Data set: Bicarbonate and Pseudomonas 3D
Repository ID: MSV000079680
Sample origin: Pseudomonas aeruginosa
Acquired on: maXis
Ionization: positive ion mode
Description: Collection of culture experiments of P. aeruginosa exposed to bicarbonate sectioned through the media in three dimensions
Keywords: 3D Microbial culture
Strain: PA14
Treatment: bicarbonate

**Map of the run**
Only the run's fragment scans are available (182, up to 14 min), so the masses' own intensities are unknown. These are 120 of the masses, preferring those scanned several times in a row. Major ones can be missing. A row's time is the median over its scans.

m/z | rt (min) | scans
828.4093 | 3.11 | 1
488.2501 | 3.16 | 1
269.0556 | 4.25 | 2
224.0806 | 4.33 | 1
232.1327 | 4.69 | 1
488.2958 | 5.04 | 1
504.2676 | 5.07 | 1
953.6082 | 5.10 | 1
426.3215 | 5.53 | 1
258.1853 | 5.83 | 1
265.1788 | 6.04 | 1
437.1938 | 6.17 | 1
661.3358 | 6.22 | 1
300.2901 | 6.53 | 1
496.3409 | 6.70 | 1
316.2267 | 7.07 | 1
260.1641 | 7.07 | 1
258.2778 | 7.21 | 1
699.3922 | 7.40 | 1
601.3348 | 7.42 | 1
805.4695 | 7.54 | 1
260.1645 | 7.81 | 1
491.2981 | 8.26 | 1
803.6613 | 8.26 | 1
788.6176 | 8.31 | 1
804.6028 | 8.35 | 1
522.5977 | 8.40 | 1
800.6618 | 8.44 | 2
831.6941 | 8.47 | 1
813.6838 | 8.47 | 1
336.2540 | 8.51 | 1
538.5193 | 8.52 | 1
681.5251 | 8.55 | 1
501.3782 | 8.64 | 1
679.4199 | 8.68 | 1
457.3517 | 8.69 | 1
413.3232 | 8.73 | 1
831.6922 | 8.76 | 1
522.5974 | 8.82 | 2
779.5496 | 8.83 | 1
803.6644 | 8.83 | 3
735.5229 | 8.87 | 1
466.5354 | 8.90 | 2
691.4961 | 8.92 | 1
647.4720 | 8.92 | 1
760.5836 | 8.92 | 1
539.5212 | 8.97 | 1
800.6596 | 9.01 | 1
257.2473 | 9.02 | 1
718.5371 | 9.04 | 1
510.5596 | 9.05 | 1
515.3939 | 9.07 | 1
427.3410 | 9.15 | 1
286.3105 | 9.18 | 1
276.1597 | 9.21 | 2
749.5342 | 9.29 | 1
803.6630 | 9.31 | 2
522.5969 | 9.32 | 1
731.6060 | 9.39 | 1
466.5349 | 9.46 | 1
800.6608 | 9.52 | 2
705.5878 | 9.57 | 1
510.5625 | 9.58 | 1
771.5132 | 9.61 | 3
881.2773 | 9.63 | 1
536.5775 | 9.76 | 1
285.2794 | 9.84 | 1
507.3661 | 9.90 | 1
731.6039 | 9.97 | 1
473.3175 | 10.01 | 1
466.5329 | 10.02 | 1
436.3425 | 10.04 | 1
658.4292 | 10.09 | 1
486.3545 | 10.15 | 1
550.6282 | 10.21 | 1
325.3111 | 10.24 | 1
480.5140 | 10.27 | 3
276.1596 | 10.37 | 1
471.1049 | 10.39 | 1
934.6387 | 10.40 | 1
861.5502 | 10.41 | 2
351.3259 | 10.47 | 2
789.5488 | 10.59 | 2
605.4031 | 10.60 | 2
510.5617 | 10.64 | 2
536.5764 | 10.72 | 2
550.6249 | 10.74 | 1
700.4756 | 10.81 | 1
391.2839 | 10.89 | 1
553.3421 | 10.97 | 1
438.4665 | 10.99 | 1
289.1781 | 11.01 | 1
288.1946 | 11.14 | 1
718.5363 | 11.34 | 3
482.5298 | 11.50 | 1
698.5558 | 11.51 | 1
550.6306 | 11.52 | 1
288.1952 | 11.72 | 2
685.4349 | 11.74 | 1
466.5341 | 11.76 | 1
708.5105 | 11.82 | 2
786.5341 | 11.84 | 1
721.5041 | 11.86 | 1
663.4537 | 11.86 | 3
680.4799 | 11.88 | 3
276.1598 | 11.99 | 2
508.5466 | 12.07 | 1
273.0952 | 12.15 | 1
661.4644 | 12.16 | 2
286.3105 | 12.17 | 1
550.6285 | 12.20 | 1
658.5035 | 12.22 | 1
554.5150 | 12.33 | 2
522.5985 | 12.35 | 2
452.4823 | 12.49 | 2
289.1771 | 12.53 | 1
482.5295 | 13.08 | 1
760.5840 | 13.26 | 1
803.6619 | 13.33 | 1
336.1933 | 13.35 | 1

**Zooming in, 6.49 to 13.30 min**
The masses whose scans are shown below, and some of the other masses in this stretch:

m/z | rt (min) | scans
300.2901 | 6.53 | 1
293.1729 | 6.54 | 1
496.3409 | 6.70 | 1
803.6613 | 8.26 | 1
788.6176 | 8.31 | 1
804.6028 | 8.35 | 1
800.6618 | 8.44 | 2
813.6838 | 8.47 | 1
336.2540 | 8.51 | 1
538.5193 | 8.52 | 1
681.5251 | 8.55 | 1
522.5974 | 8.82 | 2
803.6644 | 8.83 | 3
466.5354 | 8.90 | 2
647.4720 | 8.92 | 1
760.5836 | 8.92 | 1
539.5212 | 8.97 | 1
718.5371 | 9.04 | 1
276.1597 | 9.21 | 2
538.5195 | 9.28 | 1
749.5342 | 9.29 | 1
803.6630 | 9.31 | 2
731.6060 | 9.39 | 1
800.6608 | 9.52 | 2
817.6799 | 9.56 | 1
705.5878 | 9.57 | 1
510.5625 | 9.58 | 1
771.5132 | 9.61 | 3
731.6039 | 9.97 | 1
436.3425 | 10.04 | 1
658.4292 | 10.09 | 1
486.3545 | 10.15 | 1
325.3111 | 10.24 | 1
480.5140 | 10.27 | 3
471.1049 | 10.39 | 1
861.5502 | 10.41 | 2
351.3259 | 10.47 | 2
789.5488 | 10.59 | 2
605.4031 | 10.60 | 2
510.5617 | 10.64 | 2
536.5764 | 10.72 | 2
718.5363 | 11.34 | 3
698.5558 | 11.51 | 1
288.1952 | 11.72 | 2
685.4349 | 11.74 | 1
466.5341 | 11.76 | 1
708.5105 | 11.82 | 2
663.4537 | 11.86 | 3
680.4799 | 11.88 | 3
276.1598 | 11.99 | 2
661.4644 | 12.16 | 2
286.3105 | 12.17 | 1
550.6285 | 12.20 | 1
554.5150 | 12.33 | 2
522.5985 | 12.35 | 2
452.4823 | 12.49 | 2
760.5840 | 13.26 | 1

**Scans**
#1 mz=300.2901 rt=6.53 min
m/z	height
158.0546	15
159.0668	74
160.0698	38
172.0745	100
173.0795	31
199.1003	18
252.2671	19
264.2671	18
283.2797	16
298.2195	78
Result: The ion is C18H38NO2+. Much of the strong signal is not assigned to this ion.

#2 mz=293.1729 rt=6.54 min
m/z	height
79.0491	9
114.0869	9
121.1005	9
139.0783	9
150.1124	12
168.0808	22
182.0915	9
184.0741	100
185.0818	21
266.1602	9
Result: Small ions: 150.1124 C6H16NO3+, 121.1005 C9H13+.

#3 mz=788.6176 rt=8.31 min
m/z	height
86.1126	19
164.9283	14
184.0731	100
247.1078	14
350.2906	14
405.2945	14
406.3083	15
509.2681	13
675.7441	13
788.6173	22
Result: Lipid: PC 36:1 (C44H86NO8P, [M+H]+).
Assigned peaks:
  788.6173: precursor
  350.2906: C18H40NO5+
  247.1078: C11H20O4P+
  184.0731: C5H15NO4P+

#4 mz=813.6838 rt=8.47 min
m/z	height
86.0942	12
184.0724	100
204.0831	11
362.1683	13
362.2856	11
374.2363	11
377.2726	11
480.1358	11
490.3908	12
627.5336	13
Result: Level 3: SM 42:2;O2 | C47H93N2O6P | [M+H]+.
Assigned peaks:
  362.2856: C26H36N+
  184.0724: C5H15NO4P+

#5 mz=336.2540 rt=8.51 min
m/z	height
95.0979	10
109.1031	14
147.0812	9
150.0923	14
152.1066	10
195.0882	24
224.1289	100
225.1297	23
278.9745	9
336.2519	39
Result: The ion is C20H34NO3+.
Assigned peaks:
  336.2519: precursor
  224.1289: C12H18NO3+
  195.0882: C10H13NO3+•
  152.1066: C9H14NO+
  150.0923: C9H12NO+
  147.0812: C10H11O+

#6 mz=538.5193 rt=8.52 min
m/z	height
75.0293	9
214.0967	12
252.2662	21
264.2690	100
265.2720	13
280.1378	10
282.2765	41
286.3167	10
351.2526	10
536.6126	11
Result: [M+H]+ of Cer 18:1;O2/16:0, C34H67NO3 (rule-based lipid annotation).
Assigned peaks:
  282.2765: C18H36NO+
  264.2690: C18H34N+
  252.2662: C17H34N+

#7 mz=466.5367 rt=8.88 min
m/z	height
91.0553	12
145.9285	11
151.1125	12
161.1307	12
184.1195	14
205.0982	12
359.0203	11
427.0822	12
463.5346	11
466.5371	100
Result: Best ion formula, uncertain: C32H68N+. This scan alone may not settle the call. Much of the strong signal is not assigned to this ion.

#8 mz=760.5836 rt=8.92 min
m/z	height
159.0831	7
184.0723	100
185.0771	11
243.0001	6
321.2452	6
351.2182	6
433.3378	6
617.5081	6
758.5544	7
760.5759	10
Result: Level 3: PC 34:1 | C42H82NO8P | [M+H]+.
Assigned peaks:
  760.5759: precursor
  184.0723: C5H15NO4P+

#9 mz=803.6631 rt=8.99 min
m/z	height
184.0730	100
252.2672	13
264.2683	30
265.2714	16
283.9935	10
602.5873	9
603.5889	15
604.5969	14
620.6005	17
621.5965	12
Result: Best ion formula, uncertain: C45H92N2O7P+.
Assigned peaks:
  603.5889: C44H75+
  602.5873: C40H76NO2+
  264.2683: C18H34N+
  252.2672: C17H34N+
  184.0730: C5H15NO4P+

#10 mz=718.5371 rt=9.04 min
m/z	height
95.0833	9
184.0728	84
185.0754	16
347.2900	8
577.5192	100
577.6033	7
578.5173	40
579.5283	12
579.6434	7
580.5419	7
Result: The ion is C39H77NO8P+. Class: Glycerophospholipids.
Assigned peaks:
  577.5192: C37H69O4+
  184.0728: C5H15NO4P+

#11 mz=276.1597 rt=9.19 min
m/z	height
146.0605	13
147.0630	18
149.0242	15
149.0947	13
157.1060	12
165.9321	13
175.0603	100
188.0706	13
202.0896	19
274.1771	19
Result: The ion is C16H22NO3+. Much of the strong signal is not assigned to this ion.

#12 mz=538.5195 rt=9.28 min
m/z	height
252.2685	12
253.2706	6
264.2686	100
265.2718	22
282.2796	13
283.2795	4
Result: ceramide; Cer 18:1;O2/16:0; C34H67NO3; [M+H]+.
Assigned peaks:
  282.2796: C18H36NO+
  264.2686: C18H34N+
  252.2685: C17H34N+

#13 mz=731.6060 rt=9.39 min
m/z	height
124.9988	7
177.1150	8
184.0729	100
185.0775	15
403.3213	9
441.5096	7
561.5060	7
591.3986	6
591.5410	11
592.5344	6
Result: [M+H]+ of SM 36:1;O2, C41H83N2O6P (rule-based lipid annotation). Sum composition; the individual chains are not resolved.
Assigned peaks:
  591.5410: C37H71N2O3+
  184.0729: C5H15NO4P+

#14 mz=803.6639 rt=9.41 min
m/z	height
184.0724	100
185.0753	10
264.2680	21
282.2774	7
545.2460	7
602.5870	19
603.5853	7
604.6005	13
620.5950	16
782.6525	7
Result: A weak lead: SM 40:1;O3, C45H91N2O7P, [M+H]+.
Assigned peaks:
  620.5950: C40H78NO3+
  604.6005: C40H78NO2+
  602.5870: C40H76NO2+
  282.2774: C18H36NO+
  264.2680: C18H34N+
  184.0724: C5H15NO4P+

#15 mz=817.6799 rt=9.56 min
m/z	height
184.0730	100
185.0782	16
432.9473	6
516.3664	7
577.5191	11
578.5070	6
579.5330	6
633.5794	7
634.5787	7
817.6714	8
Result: A weak lead: PC O-38:2, C46H90NO7P, [M+NH4]+.
Assigned peaks:
  817.6714: precursor
  577.5191: C37H69O4+
  184.0730: C5H15NO4P+

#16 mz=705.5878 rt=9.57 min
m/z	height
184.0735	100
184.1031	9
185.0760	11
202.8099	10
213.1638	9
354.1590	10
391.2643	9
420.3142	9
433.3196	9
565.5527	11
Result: Lipid: SM 34:0;O2 (C39H81N2O6P, [M+H]+).
Assigned peaks:
  565.5527: C37H73O3+
  433.3196: C22H46N2O4P+
  213.1638: C16H21+
  184.0735: C5H15NO4P+

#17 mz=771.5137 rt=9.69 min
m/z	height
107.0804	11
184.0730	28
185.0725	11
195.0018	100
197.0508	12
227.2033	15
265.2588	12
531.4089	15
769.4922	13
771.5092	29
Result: Best ion formula, uncertain: C40H77NaO10P+.
Assigned peaks:
  771.5092: precursor
  195.0018: C3H9NaO6P+

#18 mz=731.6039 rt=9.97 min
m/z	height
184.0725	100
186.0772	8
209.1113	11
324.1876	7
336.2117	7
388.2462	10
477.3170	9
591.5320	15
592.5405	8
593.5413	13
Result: Lipid: SM 36:1;O2 (C41H83N2O6P, [M+H]+).
Assigned peaks:
  592.5405: C34H75NO4P+
  184.0725: C5H15NO4P+

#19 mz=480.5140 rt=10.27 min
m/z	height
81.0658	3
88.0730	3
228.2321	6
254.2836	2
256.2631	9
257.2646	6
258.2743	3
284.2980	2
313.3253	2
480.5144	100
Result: Best ion formula, uncertain: C32H66NO+.

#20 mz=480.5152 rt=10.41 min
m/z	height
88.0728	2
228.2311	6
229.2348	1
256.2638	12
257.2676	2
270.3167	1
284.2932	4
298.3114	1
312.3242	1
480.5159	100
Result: Ion C32H66NO+, likely [M+H]+ of C32H65NO; structure open.
Assigned peaks:
  480.5159: precursor
  312.3242: C20H42NO+
  298.3114: C19H40NO+
  284.2932: C18H38NO+
  270.3167: C18H40N+
  256.2638: C16H34NO+
  228.2311: C14H30NO+
Ranked candidates for C32H65NO [M+H]+:
  N-hexadecylhexadecanamide, CCCCCCCCCCCCCCCCNC(=O)CCCCCCCCCCCCCCC: 38%
  N-octadecyltetradecanamide, CCCCCCCCCCCCCCCCCCNC(=O)CCCCCCCCCCCCC: 24%
  N-tetradecyloctadecanamide, CCCCCCCCCCCCCCCCCC(=O)NCCCCCCCCCCCCCC: 6%
  something else: 32%

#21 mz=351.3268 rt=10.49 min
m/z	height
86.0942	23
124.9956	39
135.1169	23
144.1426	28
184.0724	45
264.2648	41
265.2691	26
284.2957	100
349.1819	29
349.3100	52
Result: Small ions: 135.1169 C10H15+.

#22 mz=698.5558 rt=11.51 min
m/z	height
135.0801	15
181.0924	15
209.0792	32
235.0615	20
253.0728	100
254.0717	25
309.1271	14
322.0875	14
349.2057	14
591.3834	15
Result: Best ion formula, uncertain: C40H76NO8+.

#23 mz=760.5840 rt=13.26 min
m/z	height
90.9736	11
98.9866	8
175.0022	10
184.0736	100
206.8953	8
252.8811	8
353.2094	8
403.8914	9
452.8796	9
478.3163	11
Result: Level 3: PC 34:1 | C42H82NO8P | [M+H]+.
Assigned peaks:
  184.0736: C5H15NO4P+

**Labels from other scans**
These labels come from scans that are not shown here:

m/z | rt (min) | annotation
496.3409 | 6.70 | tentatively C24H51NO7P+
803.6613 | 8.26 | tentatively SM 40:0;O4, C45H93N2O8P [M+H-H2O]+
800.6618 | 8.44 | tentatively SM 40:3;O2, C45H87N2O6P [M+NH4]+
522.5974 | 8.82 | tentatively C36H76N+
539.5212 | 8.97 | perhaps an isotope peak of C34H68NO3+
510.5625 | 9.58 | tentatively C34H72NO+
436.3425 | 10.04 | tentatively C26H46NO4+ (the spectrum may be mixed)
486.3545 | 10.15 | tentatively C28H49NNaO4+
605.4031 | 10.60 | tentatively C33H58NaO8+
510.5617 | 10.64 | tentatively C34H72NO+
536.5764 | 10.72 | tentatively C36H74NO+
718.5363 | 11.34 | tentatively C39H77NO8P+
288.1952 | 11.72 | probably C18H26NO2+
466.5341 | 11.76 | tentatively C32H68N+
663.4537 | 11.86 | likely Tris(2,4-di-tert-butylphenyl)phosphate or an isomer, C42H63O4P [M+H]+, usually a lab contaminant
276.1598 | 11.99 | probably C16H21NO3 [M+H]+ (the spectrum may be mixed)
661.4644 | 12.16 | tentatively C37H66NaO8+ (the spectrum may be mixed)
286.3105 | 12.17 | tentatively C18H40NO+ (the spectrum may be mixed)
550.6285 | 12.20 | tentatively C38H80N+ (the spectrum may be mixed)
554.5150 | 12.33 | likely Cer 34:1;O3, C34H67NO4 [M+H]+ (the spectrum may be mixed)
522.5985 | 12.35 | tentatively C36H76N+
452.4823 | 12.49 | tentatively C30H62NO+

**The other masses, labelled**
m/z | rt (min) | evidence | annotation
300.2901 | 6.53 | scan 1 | probably C18H38NO2+ (the spectrum may be mixed)
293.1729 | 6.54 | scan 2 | no label
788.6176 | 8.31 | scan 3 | PC 36:1, C44H86NO8P [M+H]+
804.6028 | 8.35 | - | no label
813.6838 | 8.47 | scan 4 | SM 42:2;O2, C47H93N2O6P [M+H]+
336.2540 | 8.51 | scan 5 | C20H34NO3+
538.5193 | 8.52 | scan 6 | Cer 18:1;O2/16:0, C34H67NO3 [M+H]+
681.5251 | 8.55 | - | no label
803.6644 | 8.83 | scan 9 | tentatively C45H92N2O7P+
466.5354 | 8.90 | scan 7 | tentatively C32H68N+ (the spectrum may be mixed)
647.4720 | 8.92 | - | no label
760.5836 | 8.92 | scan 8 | PC 34:1, C42H82NO8P [M+H]+
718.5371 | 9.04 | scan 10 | C39H77NO8P+
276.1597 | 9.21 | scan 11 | probably C16H22NO3+ (the spectrum may be mixed)
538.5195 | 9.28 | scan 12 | Cer 18:1;O2/16:0, C34H67NO3 [M+H]+
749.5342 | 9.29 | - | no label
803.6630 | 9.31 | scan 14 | tentatively SM 40:1;O3, C45H91N2O7P [M+H]+
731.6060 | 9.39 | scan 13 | SM 36:1;O2, C41H83N2O6P [M+H]+
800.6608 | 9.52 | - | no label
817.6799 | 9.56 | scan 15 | tentatively PC O-38:2, C46H90NO7P [M+NH4]+
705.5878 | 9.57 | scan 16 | SM 34:0;O2, C39H81N2O6P [M+H]+
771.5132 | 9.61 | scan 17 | tentatively C40H77NaO10P+
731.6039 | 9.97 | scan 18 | SM 36:1;O2, C41H83N2O6P [M+H]+
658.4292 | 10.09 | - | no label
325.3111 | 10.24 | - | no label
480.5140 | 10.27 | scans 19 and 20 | probably C32H65NO [M+H]+
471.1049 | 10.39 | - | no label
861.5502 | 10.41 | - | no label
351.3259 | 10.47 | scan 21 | no label
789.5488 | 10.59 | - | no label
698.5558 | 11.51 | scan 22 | tentatively C40H76NO8+
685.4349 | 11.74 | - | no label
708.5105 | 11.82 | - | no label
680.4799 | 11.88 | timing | probably [M+NH4]+ of the molecule that gives 663.4537 (likely Tris(2,4-di-tert-butylphenyl)phosphate or an isomer), usually a lab contaminant
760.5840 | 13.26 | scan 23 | PC 34:1, C42H82NO8P [M+H]+

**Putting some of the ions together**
- At 11.86 min, 2 masses probably come from one molecule, likely Tris(2,4-di-tert-butylphenyl)phosphate or an isomer (C42H63O4P), usually a lab contaminant: 663.4537 [M+H]+ and 680.4799 [M+NH4]+.